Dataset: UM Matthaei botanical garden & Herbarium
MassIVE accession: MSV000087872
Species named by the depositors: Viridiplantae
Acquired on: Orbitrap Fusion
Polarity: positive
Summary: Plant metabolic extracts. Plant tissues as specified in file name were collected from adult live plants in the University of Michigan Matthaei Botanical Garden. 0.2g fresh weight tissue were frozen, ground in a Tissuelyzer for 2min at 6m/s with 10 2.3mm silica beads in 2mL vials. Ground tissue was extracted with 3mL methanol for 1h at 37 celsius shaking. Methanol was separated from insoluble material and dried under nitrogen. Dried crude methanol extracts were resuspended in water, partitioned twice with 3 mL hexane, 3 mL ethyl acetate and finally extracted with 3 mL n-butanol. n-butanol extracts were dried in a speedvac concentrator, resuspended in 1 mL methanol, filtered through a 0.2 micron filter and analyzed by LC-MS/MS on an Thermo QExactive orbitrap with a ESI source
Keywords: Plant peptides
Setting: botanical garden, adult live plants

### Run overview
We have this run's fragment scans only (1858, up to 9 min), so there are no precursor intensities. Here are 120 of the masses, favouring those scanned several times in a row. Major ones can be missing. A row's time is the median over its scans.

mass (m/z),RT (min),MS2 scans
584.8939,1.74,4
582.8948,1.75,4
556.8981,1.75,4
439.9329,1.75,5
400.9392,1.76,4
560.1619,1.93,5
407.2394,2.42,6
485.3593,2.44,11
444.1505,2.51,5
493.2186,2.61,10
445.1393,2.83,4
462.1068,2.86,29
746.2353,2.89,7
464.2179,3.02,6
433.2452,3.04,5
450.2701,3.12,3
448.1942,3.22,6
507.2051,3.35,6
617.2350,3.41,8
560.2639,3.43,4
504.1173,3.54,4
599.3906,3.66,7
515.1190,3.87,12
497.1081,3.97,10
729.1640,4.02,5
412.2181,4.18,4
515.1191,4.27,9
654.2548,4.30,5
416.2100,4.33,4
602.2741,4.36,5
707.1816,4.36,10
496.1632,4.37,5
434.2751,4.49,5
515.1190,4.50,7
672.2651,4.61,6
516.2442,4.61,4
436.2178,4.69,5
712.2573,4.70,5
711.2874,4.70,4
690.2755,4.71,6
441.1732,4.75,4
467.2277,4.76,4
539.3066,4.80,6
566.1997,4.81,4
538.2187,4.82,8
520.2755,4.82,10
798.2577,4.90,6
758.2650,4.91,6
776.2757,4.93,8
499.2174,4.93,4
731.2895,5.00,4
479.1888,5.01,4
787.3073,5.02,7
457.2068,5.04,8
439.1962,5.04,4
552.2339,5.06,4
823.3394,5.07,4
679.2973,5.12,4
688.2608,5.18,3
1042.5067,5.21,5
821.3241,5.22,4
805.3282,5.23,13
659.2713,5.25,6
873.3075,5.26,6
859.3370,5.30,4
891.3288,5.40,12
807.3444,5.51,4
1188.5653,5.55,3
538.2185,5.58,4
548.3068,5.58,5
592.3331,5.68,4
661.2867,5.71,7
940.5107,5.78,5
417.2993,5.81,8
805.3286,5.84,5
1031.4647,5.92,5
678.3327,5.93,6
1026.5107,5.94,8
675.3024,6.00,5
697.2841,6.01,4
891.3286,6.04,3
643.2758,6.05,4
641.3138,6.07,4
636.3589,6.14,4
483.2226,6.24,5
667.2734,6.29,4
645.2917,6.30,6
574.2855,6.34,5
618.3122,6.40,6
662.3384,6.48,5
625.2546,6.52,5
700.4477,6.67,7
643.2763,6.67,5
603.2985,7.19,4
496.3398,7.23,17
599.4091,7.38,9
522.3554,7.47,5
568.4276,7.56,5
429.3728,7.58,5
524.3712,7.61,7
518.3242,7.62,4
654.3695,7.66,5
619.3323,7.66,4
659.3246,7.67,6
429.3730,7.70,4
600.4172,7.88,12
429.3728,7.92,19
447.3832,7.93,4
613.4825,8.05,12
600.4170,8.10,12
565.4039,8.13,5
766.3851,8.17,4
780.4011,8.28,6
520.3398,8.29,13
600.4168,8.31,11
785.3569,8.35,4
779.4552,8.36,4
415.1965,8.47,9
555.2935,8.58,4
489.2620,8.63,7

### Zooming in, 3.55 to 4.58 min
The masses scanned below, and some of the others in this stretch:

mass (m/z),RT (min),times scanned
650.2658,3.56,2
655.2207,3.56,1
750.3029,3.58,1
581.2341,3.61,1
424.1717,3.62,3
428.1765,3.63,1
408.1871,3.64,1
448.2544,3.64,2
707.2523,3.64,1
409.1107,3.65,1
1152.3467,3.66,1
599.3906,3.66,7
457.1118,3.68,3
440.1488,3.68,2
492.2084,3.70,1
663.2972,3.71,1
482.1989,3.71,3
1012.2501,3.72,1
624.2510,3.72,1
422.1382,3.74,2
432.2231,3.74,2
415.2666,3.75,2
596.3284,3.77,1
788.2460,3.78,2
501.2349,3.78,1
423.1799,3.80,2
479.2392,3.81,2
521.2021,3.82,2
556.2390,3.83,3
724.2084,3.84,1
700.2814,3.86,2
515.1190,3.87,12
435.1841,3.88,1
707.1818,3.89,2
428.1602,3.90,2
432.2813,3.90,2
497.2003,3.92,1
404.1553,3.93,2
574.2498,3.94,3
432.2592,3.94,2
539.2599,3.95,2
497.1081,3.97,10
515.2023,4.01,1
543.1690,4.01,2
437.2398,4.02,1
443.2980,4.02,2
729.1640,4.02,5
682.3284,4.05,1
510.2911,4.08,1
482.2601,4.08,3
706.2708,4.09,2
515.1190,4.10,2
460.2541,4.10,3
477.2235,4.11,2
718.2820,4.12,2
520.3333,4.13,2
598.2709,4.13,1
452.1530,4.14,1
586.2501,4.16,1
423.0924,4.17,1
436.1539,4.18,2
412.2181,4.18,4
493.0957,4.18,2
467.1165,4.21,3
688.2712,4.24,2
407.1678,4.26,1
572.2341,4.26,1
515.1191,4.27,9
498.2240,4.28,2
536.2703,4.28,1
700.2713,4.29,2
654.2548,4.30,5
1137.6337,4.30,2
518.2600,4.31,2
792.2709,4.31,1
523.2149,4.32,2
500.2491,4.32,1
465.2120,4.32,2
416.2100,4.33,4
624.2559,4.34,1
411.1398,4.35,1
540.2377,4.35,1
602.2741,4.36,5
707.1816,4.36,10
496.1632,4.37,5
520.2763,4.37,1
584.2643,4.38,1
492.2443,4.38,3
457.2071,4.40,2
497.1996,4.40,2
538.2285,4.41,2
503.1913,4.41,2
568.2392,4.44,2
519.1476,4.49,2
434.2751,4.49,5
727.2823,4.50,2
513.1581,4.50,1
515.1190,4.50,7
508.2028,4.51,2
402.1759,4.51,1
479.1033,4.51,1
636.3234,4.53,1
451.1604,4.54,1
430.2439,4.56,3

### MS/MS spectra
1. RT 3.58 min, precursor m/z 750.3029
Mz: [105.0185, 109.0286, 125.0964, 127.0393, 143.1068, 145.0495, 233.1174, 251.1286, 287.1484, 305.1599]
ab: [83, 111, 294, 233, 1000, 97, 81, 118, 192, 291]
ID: Ranked ion formulas (unconfirmed): C29H52NO21+ 0.83. Under C29H52NO21+: fragments: 305.1599 C14H25O7+, 287.1484 C14H23O6+, 251.1286 C14H19O4+, 233.1174 C14H17O3+, 145.0495 C6H9O4+, 143.1068 C8H15O2+, 127.0393 C6H7O3+, 125.0964 C8H13O+, 109.0286 C6H5O2+, 105.0185 C3H5O4+. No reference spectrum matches.

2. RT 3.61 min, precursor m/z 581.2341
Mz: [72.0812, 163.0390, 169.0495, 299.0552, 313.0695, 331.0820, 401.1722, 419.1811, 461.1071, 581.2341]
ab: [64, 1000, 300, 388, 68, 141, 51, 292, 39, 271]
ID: Ion formula probably C27H37N2O12+. This ion alone may not settle the call.
Annotated peaks: 581.2341 precursor; 419.1811 C21H27N2O7+; 401.1722 C21H25N2O6+; 331.0820 C17H15O7+; 299.0552 C16H11O6+; 169.0495 C8H9O4+; 163.0390 C9H7O3+; 72.0812 C4H10N+

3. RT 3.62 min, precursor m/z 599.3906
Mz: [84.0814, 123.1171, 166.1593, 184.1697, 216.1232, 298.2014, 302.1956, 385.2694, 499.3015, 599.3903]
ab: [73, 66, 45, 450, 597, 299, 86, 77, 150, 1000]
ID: Ranked ion formulas (unconfirmed): C31H55N2O9+ 0.66. Under C31H55N2O9+: fragments: 499.3015 C25H43N2O8+, 385.2694 C20H37N2O5+, 302.1956 C15H28NO5+, 298.2014 C16H28NO4+, 216.1232 C10H18NO4+, 184.1697 C11H22NO+, 166.1593 C11H20N+, 123.1171 C9H15+, 84.0814 C5H10N+. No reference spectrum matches.

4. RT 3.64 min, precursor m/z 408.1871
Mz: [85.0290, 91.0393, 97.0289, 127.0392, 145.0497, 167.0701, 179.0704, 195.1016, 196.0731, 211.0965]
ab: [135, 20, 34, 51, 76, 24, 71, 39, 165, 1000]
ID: Ranked ion formulas (unconfirmed): C17H30NO10+ 0.70; C18H34NO5S2+ 0.11. If right, neutral C17H26O10, [M+NH4]+. Under C17H30NO10+: assigned product ions: 211.0965 C11H15O4+, 179.0704 C10H11O3+, 145.0497 C6H9O4+, 127.0392 C6H7O3+, 85.0290 C4H5O2+. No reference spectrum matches. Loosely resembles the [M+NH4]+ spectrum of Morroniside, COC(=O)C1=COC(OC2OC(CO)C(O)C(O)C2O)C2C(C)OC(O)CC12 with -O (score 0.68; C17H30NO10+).

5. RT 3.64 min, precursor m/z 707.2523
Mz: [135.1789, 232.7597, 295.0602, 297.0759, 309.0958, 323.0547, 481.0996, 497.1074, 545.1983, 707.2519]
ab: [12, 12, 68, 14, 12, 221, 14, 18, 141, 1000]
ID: Tentatively Clemastanin B, COc1cc(CC2COC(c3ccc(OC4OC(CO)C(O)C(O)C4O)c(OC)c3)C2CO)ccc1OC1OC(CO)C(O)C(O)C1O or a related isomer (C32H44O16, [M+Na]+).
Annotated peaks: 707.2519 precursor; 545.1983 C26H34NaO11+; 481.0996 C21H21O13+; 323.0547 C18H11O6+; 309.0958 C13H18NaO7+; 297.0759 C17H13O5+; 295.0602 C17H11O5+

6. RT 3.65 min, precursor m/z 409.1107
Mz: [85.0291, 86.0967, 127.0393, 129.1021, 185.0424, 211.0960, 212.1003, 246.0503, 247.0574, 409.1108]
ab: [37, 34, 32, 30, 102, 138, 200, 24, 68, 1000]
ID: Precursor loses C6H10O5 to 247.0574. Low-mass fragments fit 129.1021 C6H13N2O+, 127.0393 C6H7O3+, 86.0967 C5H12N+. Ranked ion formulas (unconfirmed): C16H21N6O3S2+ 0.10. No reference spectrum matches.

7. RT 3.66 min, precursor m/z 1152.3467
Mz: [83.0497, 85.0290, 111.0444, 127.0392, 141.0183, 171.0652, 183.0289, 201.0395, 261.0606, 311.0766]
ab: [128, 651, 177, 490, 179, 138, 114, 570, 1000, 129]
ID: Low-mass fragments fit 171.0652 C8H11O4+, 141.0183 C6H5O4+, 127.0392 C6H7O3+, 111.0444 C6H7O2+, 85.0290 C4H5O2+, 83.0497 C5H7O+. Formula: undetermined. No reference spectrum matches.

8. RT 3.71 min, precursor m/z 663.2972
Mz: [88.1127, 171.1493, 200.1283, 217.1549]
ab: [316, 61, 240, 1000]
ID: Ion formula C32H48NaO13+; adduct and structure open. This ion alone may not settle the call.

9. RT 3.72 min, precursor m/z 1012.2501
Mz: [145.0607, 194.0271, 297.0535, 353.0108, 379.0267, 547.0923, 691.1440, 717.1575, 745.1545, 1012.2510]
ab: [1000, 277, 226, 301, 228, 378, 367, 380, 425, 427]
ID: Low-mass fragments fit 145.0607 C5H9N2O3+. Formula: undetermined. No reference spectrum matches.

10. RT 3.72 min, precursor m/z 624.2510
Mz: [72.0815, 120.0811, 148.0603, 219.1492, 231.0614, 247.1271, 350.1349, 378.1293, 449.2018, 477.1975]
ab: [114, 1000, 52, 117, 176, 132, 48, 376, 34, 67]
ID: Low-mass fragments fit 120.0811 C8H10N+. Formula: undetermined. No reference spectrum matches.

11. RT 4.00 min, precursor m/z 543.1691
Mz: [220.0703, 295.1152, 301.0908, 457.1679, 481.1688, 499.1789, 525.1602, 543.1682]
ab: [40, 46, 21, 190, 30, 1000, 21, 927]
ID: Ion C22H32NaO14+, likely [M+Na]+ of C22H32O14; structure open.
Annotated peaks: 543.1682 precursor; 499.1789 C21H32NaO12+; 457.1679 C19H30NaO11+; 295.1152 C13H20NaO6+

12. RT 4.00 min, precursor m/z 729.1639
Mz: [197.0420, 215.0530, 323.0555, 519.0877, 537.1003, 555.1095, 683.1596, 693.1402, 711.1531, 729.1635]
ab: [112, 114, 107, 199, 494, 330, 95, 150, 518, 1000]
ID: Ion C32H34NaO18+, likely [M+Na]+ of C32H34O18; structure open.
Annotated peaks: 729.1635 precursor; 711.1531 C32H32NaO17+; 683.1596 C31H32NaO16+; 537.1003 C25H22NaO12+; 323.0555 C18H11O6+; 215.0530 C7H12NaO6+; 197.0420 C7H10NaO5+

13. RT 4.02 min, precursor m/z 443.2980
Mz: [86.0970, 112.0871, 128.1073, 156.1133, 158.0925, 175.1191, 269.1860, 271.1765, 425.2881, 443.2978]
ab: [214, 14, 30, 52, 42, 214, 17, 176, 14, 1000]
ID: Ion C20H39N6O5+, likely [M+H]+ of C20H38N6O5; structure open.
Annotated peaks: 443.2978 precursor; 425.2881 C20H37N6O4+; 271.1765 C12H23N4O3+; 269.1860 C14H25N2O3+; 175.1191 C6H15N4O2+; 158.0925 C6H12N3O2+; 156.1133 C7H14N3O+; 128.1073 C7H14NO+; 112.0871 C5H10N3+; 86.0970 C5H12N+

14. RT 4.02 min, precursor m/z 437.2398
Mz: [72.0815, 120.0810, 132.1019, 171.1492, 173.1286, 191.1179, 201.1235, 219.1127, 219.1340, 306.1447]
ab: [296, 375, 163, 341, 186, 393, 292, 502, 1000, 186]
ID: Ion C21H33N4O6+, likely [M+H]+ of C21H32N4O6; structure open.
Annotated peaks: 306.1447 C15H20N3O4+; 219.1340 C9H19N2O4+; 219.1127 C12H15N2O2+; 201.1235 C9H17N2O3+; 191.1179 C11H15N2O+; 173.1286 C8H17N2O2+; 171.1492 C9H19N2O+; 132.1019 C6H14NO2+; 120.0810 C8H10N+; 72.0815 C4H10N+

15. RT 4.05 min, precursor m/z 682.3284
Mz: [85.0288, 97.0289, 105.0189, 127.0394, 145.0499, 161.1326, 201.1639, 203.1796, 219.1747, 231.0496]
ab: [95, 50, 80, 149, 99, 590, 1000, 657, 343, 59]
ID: Ion C30H52NO16+, likely [M+NH4]+ of C30H48O16; structure open.
Annotated peaks: 231.0496 C9H11O7+; 219.1747 C15H23O+; 203.1796 C15H23+; 201.1639 C15H21+; 161.1326 C12H17+; 145.0499 C6H9O4+; 127.0394 C6H7O3+; 105.0189 C3H5O4+; 97.0289 C5H5O2+; 85.0288 C4H5O2+

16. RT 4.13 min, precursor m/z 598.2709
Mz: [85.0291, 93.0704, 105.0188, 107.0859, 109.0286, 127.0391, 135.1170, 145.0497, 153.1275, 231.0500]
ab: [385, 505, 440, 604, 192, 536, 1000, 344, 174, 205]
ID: Ion C25H44NO15+, likely [M+NH4]+ of C25H40O15; structure open.
Annotated peaks: 231.0500 C9H11O7+; 153.1275 C10H17O+; 145.0497 C6H9O4+; 135.1170 C10H15+; 127.0391 C6H7O3+; 109.0286 C6H5O2+; 107.0859 C8H11+; 105.0188 C3H5O4+; 93.0704 C7H9+; 85.0291 C4H5O2+

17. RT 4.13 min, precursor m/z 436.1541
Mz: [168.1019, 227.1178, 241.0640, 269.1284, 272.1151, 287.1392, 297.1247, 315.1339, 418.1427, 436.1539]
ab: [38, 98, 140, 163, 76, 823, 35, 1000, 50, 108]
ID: Ion formula probably C20H26N3O6S+.
Annotated peaks: 436.1539 precursor; 418.1427 C20H24N3O5S+; 315.1339 C17H19N2O4+; 287.1392 C16H19N2O3+; 269.1284 C16H17N2O2+; 241.0640 C10H13N2O3S+; 227.1178 C14H15N2O+

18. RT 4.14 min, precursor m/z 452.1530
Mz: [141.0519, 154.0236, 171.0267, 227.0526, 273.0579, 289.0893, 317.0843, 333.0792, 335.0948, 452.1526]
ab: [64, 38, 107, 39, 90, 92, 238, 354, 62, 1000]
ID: Ion C19H27NNaO10+, likely [M+Na]+ of C19H27NO10; structure open.
Annotated peaks: 452.1526 precursor; 335.0948 C11H20NaO10+; 333.0792 C11H18NaO10+; 317.0843 C11H18NaO9+; 289.0893 C10H18NaO8+; 273.0579 C9H14NaO8+; 227.0526 C8H12NaO6+; 171.0267 C5H8NaO5+; 141.0519 C5H10NaO3+

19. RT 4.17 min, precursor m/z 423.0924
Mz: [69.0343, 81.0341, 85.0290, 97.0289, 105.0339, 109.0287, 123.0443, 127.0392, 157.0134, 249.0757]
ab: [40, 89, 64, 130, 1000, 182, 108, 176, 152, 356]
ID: Ion C19H19O11+, likely [M+H]+ of C19H18O11; structure open.
Annotated peaks: 249.0757 C13H13O5+; 157.0134 C6H5O5+; 127.0392 C6H7O3+; 123.0443 C7H7O2+; 109.0287 C6H5O2+; 105.0339 C7H5O+; 97.0289 C5H5O2+; 85.0290 C4H5O2+; 81.0341 C5H5O+; 69.0343 C4H5O+
Structure candidates for C19H18O11 [M+H]+, most likely first: O=C(OCC1OC(Oc2c(C(=O)O)occc2=O)C(O)C(O)C1O)c1ccccc1 (in silico) (0.20); other (0.80)

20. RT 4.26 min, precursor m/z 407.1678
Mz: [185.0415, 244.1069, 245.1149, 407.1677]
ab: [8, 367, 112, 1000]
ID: Ion C19H28NaO8+, likely [M+Na]+ of C19H28O8; structure open.
Annotated peaks: 407.1677 precursor; 245.1149 C13H18NaO3+; 244.1069 C13H17NaO3+•

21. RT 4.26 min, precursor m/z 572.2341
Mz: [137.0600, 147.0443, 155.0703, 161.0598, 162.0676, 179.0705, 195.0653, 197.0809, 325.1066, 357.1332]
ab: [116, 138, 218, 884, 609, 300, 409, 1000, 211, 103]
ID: Ion C26H38NO13+, likely [M+NH4]+ of C26H34O13; structure open.
Annotated peaks: 197.0809 C10H13O4+; 195.0653 C10H11O4+; 179.0705 C10H11O3+; 162.0676 C10H10O2+•; 161.0598 C10H9O2+; 155.0703 C8H11O3+; 147.0443 C9H7O2+; 137.0600 C8H9O2+

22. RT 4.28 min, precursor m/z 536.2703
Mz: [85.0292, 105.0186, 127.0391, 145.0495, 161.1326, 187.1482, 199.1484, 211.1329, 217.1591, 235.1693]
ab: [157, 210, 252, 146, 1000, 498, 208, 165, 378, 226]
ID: Ion C24H42NO12+, likely [M+NH4]+ of C24H38O12; structure open.
Annotated peaks: 235.1693 C15H23O2+; 217.1591 C15H21O+; 211.1329 C12H19O3+; 199.1484 C15H19+; 187.1482 C14H19+; 161.1326 C12H17+; 145.0495 C6H9O4+; 127.0391 C6H7O3+; 105.0186 C3H5O4+; 85.0292 C4H5O2+

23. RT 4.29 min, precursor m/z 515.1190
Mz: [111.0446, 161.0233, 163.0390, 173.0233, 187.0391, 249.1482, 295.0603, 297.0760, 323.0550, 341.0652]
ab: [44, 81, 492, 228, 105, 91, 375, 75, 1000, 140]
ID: Ion formula C25H23O12+; adduct and structure open.
Annotated peaks: 341.0652 C18H13O7+; 323.0550 C18H11O6+; 297.0760 C17H13O5+; 295.0603 C17H11O5+; 187.0391 C11H7O3+; 163.0390 C9H7O3+; 161.0233 C9H5O3+; 111.0446 C6H7O2+

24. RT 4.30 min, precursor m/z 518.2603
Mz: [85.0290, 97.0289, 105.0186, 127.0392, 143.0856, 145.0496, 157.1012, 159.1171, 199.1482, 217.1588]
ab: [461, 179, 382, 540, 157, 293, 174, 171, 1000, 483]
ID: Ion C24H40NO11+, likely [M+NH4]+ of C24H36O11; structure open.
Annotated peaks: 217.1588 C15H21O+; 199.1482 C15H19+; 159.1171 C12H15+; 157.1012 C12H13+; 145.0496 C6H9O4+; 143.0856 C11H11+; 127.0392 C6H7O3+; 105.0186 C3H5O4+; 97.0289 C5H5O2+; 85.0290 C4H5O2+

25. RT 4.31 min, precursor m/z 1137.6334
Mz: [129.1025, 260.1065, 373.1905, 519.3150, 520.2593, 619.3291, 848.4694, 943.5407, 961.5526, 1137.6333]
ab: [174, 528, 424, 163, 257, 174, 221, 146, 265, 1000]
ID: Tentatively CCC(C)C(NC(=O)C(CCC(N)=O)NC(=O)C(N)CCSC)C(=O)NC(Cc1ccccc1)C(=O)NC(C(=O)NC(CCCCN)C(=O)NC(C(=O)NC(CC(C)C)C(=O)NC(C(=O)NCC(=O)O)C(C)O)C(C)O)C(C)C or a related isomer (C52H88N12O14S, [M+H]+).
Annotated peaks: 1137.6333 precursor; 129.1025 C6H13N2O+

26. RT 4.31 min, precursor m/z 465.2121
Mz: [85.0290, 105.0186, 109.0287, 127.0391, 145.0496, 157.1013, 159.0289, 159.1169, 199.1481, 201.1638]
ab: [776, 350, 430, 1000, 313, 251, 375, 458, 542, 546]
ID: Elutes with scan 24, and together they fit one molecule, C24H36O11, as [M+NH4]+ there and [M+H-2H2O]+ here. So this ion is probably C24H33O9+.
Annotated peaks: 201.1638 C15H21+; 199.1481 C15H19+; 159.1169 C12H15+; 159.0289 C6H7O5+; 157.1013 C12H13+; 145.0496 C6H9O4+; 127.0391 C6H7O3+; 109.0287 C6H5O2+; 105.0186 C3H5O4+; 85.0290 C4H5O2+

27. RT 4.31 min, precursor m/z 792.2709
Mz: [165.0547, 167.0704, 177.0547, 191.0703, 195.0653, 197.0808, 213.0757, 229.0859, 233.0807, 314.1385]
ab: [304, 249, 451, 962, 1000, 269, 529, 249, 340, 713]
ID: Ion formula probably C37H46NO18+.
Annotated peaks: 314.1385 C18H20NO4+; 233.0807 C13H13O4+; 229.0859 C14H13O3+; 213.0757 C10H13O5+; 197.0808 C10H13O4+; 195.0653 C10H11O4+; 191.0703 C11H11O3+; 177.0547 C10H9O3+; 167.0704 C9H11O3+; 165.0547 C9H9O3+

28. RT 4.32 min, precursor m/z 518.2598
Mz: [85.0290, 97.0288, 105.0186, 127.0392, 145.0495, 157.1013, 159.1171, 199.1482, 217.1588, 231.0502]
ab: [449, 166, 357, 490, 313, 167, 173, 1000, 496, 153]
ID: Ion C24H40NO11+, likely [M+NH4]+ of C24H36O11; structure open.
Annotated peaks: 231.0502 C9H11O7+; 217.1588 C15H21O+; 199.1482 C15H19+; 159.1171 C12H15+; 157.1013 C12H13+; 145.0495 C6H9O4+; 127.0392 C6H7O3+; 105.0186 C3H5O4+; 97.0288 C5H5O2+; 85.0290 C4H5O2+

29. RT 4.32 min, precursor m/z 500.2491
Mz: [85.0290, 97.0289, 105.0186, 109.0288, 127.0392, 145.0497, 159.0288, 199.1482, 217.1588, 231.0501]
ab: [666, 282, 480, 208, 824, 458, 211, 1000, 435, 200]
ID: Ion C24H38NO10+, likely [M+NH4]+ of C24H34O10; structure open.
Annotated peaks: 231.0501 C9H11O7+; 217.1588 C15H21O+; 199.1482 C15H19+; 159.0288 C6H7O5+; 145.0497 C6H9O4+; 127.0392 C6H7O3+; 109.0288 C6H5O2+; 105.0186 C3H5O4+; 97.0289 C5H5O2+; 85.0290 C4H5O2+

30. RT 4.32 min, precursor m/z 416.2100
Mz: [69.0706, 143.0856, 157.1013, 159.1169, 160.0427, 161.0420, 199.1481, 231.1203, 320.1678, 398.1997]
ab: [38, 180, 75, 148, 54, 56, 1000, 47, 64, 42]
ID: Level 4: C20H34NO6S+.
Annotated peaks: 398.1997 C20H32NO5S+; 320.1678 C18H26NO2S+; 199.1481 C15H19+; 161.0420 C10H9S+; 160.0427 C6H10NO2S+; 159.1169 C12H15+; 157.1013 C12H13+; 143.0856 C11H11+

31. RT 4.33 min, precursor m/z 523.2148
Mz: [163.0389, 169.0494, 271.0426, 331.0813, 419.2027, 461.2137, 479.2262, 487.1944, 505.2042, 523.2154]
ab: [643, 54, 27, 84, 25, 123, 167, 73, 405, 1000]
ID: Comes out with scan 24, and the two masses fit one molecule, C24H36O11, as [M+NH4]+ there and [M+Na]+ here. So this ion is probably C24H36NaO11+.
Annotated peaks: 523.2154 precursor; 505.2042 C24H34NaO10+; 479.2262 C23H36NaO9+; 461.2137 C23H34NaO8+; 271.0426 C9H12NaO8+; 169.0494 C8H9O4+; 163.0389 C9H7O3+

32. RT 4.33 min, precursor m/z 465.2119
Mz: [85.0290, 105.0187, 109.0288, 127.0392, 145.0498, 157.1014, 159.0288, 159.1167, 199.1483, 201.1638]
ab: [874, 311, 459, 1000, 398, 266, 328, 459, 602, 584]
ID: Elutes with scan 24, and the two masses fit one molecule, C24H36O11, as [M+NH4]+ there and [M+H-2H2O]+ here. The ion is then C24H33O9+.
Annotated peaks: 201.1638 C15H21+; 199.1483 C15H19+; 159.1167 C12H15+; 159.0288 C6H7O5+; 157.1014 C12H13+; 145.0498 C6H9O4+; 127.0392 C6H7O3+; 109.0288 C6H5O2+; 105.0187 C3H5O4+; 85.0290 C4H5O2+

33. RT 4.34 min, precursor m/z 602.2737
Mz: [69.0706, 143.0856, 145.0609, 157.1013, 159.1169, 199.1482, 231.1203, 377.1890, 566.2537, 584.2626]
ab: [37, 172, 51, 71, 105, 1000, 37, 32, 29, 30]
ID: Formula only (level 4): C28H36FN7O7, [M+H]+.
Annotated peaks: 199.1482 C15H19+; 159.1169 C12H15+; 157.1013 C12H13+; 145.0609 C5H9N2O3+; 143.0856 C11H11+

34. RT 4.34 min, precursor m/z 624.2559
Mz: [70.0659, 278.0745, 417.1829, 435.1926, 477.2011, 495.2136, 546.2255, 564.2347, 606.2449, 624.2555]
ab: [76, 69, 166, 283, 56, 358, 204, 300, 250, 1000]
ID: Comes out with scan 33, and the two masses fit one molecule, C28H36FN7O7, as [M+H]+ there and [M+Na]+ here. Without that clue: Precursor loses H2O to 606.2449, C2H4O2 to 564.2347, C5H7NO3 to 495.2136. Formula: undetermined. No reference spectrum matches.

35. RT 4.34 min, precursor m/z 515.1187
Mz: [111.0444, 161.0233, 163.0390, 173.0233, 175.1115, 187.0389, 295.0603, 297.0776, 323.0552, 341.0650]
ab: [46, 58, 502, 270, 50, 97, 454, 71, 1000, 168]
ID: Ion formula C25H23O12+; adduct and structure open.
Annotated peaks: 341.0650 C18H13O7+; 323.0552 C18H11O6+; 295.0603 C17H11O5+; 187.0389 C11H7O3+; 175.1115 C12H15O+; 163.0390 C9H7O3+; 161.0233 C9H5O3+; 111.0444 C6H7O2+

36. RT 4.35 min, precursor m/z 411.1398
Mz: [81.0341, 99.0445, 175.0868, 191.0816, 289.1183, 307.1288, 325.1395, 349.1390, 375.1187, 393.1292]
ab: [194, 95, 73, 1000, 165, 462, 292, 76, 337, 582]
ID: Ion C18H23N2O9+, likely [M+H]+ of C18H22N2O9; structure open. Class: Diazanaphthalenes.
Annotated peaks: 393.1292 C18H21N2O8+; 375.1187 C18H19N2O7+; 349.1390 C17H21N2O6+; 325.1395 C15H21N2O6+; 307.1288 C15H19N2O5+; 289.1183 C15H17N2O4+; 191.0816 C10H11N2O2+; 175.0868 C10H11N2O+; 99.0445 C5H7O2+; 81.0341 C5H5O+
Structure candidates for C18H22N2O9 [M+H]+, most likely first: Cc1cc2[nH]c(=O)c(=O)n(CC(O)C(O)C(O)COC(=O)CC(=O)O)c2cc1C (in silico) (0.19); other (0.81)

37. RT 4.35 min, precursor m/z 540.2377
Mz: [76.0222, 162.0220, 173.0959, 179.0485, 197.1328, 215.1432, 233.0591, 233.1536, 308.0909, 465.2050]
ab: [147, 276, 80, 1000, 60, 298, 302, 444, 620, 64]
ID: Ion C25H38N3O8S+, likely [M+H]+ of C25H37N3O8S; structure open.
Annotated peaks: 465.2050 C23H33N2O6S+; 308.0909 C10H18N3O6S+; 233.1536 C15H21O2+; 215.1432 C15H19O+; 197.1328 C15H17+; 173.0959 C12H13O+; 162.0220 C5H8NO3S+; 76.0222 C2H6NS+

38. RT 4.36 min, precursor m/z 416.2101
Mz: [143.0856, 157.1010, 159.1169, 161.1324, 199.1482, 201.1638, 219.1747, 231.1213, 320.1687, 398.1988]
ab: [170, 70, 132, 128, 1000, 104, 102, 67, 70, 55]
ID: Formula only (level 4): ion C20H34NO6S+; adduct uncertain.
Annotated peaks: 398.1988 C20H32NO5S+; 320.1687 C18H26NO2S+; 219.1747 C15H23O+; 201.1638 C15H21+; 199.1482 C15H19+; 161.1324 C12H17+; 159.1169 C12H15+; 157.1010 C12H13+; 143.0856 C11H11+

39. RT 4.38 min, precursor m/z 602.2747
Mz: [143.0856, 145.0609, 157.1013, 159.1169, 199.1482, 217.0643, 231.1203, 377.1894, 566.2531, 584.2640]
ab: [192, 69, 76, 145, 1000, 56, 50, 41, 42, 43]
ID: Level 4: C28H36FN7O7 | [M+H]+.
Annotated peaks: 584.2640 C28H35FN7O6+; 566.2531 C28H33FN7O5+; 377.1894 C21H22FN6+; 231.1203 C7H15N6O3+; 199.1482 C15H19+; 159.1169 C12H15+; 157.1013 C12H13+; 145.0609 C5H9N2O3+; 143.0856 C11H11+

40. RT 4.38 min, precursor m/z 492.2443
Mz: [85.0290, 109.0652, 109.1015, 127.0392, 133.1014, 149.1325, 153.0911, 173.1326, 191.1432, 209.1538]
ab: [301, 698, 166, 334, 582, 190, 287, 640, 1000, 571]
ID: Ion C22H38NO11+, likely [M+NH4]+ of C22H34O11; structure open.
Annotated peaks: 209.1538 C13H21O2+; 191.1432 C13H19O+; 173.1326 C13H17+; 153.0911 C9H13O2+; 149.1325 C11H17+; 133.1014 C10H13+; 127.0392 C6H7O3+; 109.1015 C8H13+; 109.0652 C7H9O+; 85.0290 C4H5O2+

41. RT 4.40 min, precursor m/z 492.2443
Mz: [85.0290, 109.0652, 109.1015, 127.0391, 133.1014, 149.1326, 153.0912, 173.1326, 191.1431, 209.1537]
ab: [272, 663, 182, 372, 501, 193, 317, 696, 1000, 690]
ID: Ion C22H38NO11+, likely [M+NH4]+ of C22H34O11; structure open.
Annotated peaks: 209.1537 C13H21O2+; 191.1431 C13H19O+; 173.1326 C13H17+; 153.0912 C9H13O2+; 149.1326 C11H17+; 133.1014 C10H13+; 127.0391 C6H7O3+; 109.1015 C8H13+; 109.0652 C7H9O+; 85.0290 C4H5O2+

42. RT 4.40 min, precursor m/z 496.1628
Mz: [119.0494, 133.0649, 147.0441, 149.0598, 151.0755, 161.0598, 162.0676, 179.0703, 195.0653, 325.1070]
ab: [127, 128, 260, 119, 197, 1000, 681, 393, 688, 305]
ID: Ranked ion formulas (unconfirmed): C23H30NO9S+ 0.20. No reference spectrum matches.

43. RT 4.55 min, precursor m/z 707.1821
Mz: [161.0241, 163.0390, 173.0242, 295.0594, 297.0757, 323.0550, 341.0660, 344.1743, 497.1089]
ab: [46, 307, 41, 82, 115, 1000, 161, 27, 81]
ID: Ion C32H35O18+, likely [M+H]+ of C32H34O18; structure open.
Annotated peaks: 497.1089 C25H21O11+; 341.0660 C18H13O7+; 323.0550 C18H11O6+; 297.0757 C17H13O5+; 163.0390 C9H7O3+; 161.0241 C9H5O3+
Structure candidates for C32H34O18 [M+H]+, most likely first: O=C(C=Cc1ccc(O)c2c1C(C(=O)OC1CC(O)(C(=O)O)CC(O)C1O)C(c1ccc(O)c(O)c1)O2)OC1CC(O)(C(=O)O)CC(O)C1O (0.08); O=C(C=Cc1cc(O)c2c(c1)C(c1ccc(O)c(O)c1)C(C(=O)OC1CC(O)(C(=O)O)CC(O)C1O)O2)OC1CC(O)(C(=O)O)CC(O)C1O (0.05); O=C(C=Cc1cc(O)c2c(c1)C(C(=O)OC1CC(O)(C(=O)O)CC(O)C1O)C(c1ccc(O)c(O)c1)O2)OC1CC(O)(C(=O)O)CC(O)C1O (0.04); other (0.83)

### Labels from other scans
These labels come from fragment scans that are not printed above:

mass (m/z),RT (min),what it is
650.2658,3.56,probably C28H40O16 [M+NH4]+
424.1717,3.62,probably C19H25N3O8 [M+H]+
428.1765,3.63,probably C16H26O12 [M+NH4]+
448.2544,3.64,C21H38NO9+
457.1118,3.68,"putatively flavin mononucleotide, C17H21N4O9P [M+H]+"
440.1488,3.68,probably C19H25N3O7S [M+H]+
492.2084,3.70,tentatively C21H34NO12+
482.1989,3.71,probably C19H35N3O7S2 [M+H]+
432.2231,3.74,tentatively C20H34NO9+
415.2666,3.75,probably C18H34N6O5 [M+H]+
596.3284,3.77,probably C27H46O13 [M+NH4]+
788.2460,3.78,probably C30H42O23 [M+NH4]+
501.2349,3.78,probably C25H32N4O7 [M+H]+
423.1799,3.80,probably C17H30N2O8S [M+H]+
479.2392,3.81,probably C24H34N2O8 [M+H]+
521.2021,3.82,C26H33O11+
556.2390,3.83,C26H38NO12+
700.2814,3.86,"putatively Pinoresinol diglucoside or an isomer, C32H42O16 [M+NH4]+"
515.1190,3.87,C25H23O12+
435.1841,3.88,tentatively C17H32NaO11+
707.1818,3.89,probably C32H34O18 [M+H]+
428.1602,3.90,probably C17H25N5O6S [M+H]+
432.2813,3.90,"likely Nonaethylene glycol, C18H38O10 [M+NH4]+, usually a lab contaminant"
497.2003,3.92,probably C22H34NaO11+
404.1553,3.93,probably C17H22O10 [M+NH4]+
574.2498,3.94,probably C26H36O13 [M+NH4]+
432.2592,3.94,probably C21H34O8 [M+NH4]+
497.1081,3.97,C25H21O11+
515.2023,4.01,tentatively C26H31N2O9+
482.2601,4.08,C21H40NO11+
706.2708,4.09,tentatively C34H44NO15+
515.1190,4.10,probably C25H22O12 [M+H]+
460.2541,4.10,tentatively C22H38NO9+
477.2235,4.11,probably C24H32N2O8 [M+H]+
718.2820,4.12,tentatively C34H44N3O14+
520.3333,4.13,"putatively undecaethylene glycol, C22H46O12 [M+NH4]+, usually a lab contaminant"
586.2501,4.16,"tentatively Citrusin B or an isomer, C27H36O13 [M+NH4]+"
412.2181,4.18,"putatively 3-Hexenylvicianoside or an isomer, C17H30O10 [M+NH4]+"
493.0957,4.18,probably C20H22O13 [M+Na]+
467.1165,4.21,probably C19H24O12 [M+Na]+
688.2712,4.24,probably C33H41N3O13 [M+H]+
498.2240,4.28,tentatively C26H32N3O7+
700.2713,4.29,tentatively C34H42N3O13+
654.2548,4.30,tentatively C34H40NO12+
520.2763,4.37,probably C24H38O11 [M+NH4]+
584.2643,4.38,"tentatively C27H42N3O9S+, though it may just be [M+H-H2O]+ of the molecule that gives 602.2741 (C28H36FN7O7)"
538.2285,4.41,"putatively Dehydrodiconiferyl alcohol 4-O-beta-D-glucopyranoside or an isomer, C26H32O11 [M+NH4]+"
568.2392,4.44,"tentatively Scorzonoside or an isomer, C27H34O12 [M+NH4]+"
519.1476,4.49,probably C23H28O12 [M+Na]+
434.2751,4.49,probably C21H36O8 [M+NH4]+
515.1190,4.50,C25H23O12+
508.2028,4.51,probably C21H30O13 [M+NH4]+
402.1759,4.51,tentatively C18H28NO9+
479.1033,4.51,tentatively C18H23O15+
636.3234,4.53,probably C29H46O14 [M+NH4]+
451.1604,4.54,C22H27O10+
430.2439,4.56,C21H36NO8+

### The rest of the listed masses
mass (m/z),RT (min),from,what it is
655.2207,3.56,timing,probably [M+Na]+ of the molecule that gives 650.2658 (C28H40O16)
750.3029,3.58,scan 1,not assigned
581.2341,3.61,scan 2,tentatively C27H37N2O12+
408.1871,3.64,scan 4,not assigned
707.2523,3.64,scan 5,"tentatively Clemastanin B or an isomer, C32H44O16 [M+Na]+"
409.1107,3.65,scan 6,not assigned
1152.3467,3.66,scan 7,not assigned
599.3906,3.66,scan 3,not assigned
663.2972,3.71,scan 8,probably C32H48NaO13+
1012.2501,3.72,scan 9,not assigned
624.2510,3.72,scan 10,not assigned
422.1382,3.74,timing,probably [M+H-H2O]+ of the molecule that gives 440.1488 (C19H25N3O7S)
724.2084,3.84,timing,probably [M+NH4]+ of the molecule that gives 707.1818 (C32H34O18)
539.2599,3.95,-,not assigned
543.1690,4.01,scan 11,probably C22H32O14 [M+Na]+
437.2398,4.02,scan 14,probably C21H32N4O6 [M+H]+
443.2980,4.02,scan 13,probably C20H38N6O5 [M+H]+
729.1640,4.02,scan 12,probably C32H34O18 [M+Na]+
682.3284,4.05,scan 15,probably C30H48O16 [M+NH4]+
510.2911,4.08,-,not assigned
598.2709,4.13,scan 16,probably C25H40O15 [M+NH4]+
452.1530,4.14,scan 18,probably C19H27NO10 [M+Na]+
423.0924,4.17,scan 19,probably C19H18O11 [M+H]+
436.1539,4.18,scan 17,tentatively C20H26N3O6S+
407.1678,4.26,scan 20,probably C19H28O8 [M+Na]+
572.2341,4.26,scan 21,probably C26H34O13 [M+NH4]+
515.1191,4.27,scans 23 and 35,C25H23O12+
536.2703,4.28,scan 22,probably C24H38O12 [M+NH4]+
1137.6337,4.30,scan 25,"tentatively CCC(C)C(NC(=O)C(CCC(N)=O)NC(=O)C(N)CCSC)C(=O)NC(Cc1ccccc1)C(=O)NC(C(=O)NC(CCCCN)C(=O)NC(C(=O)NC(CC(C)C)C(=O)NC(C(=O)NCC(=O)O)C(C)O)C(C)O)C(C)C or an isomer, C52H88N12O14S [M+H]+"
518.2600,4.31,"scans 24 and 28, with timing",probably [M+NH4]+ of the molecule that gives 523.2149 (C24H36O11)
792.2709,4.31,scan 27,tentatively C37H46NO18+
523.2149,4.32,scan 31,probably C24H36O11 [M+Na]+
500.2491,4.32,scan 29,probably C24H34O10 [M+NH4]+
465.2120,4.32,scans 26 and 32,C24H33O9+
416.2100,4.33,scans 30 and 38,C20H34NO6S+
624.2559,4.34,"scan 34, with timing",probably [M+Na]+ of the molecule that gives 602.2741 (C28H36FN7O7)
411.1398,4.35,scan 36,probably C18H22N2O9 [M+H]+
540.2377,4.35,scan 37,probably C25H37N3O8S [M+H]+
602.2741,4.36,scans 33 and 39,probably C28H36FN7O7 [M+H]+
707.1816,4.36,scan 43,probably C32H34O18 [M+H]+
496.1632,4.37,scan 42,not assigned
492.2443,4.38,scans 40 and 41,probably C22H34O11 [M+NH4]+
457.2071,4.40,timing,probably [M+H-H2O]+ of the molecule that gives 492.2443 (C22H34O11)
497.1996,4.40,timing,probably [M+Na]+ of the molecule that gives 492.2443 (C22H34O11)
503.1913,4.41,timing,probably [M+H-H2O]+ of the molecule that gives 538.2285 (C26H32O11)
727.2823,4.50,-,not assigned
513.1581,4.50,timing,probably [M+Na]+ of the molecule that gives 508.2028 (C21H30O13)

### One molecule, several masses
- At 3.56 min, 2 masses probably come from one molecule, C28H40O16: 650.2658 [M+NH4]+ and 655.2207 [M+Na]+.
- At 3.68 min, 2 masses probably come from one molecule, C19H25N3O7S: 440.1488 [M+H]+ and 422.1382 [M+H-H2O]+.
- At 3.89 min, 2 masses probably come from one molecule, C32H34O18: 707.1818 [M+H]+ and 724.2084 [M+NH4]+.
- At 4.32 min, 2 masses probably come from one molecule, C24H36O11: 523.2149 [M+Na]+ and 518.2600 [M+NH4]+.
- At 4.36 min, 2 masses probably come from one molecule, C28H36FN7O7: 602.2741 [M+H]+ and 624.2559 [M+Na]+.
- At 4.38 min, 3 masses probably come from one molecule, C22H34O11: 492.2443 [M+NH4]+, 497.1996 [M+Na]+ and 457.2071 [M+H-H2O]+.
- At 4.41 min, 2 masses probably come from one molecule, putatively Dehydrodiconiferyl alcohol 4-O-beta-D-glucopyranoside or an isomer (C26H32O11): 538.2285 [M+NH4]+ and 503.1913 [M+H-H2O]+.
- At 4.51 min, 2 masses probably come from one molecule, C21H30O13: 508.2028 [M+NH4]+ and 513.1581 [M+Na]+.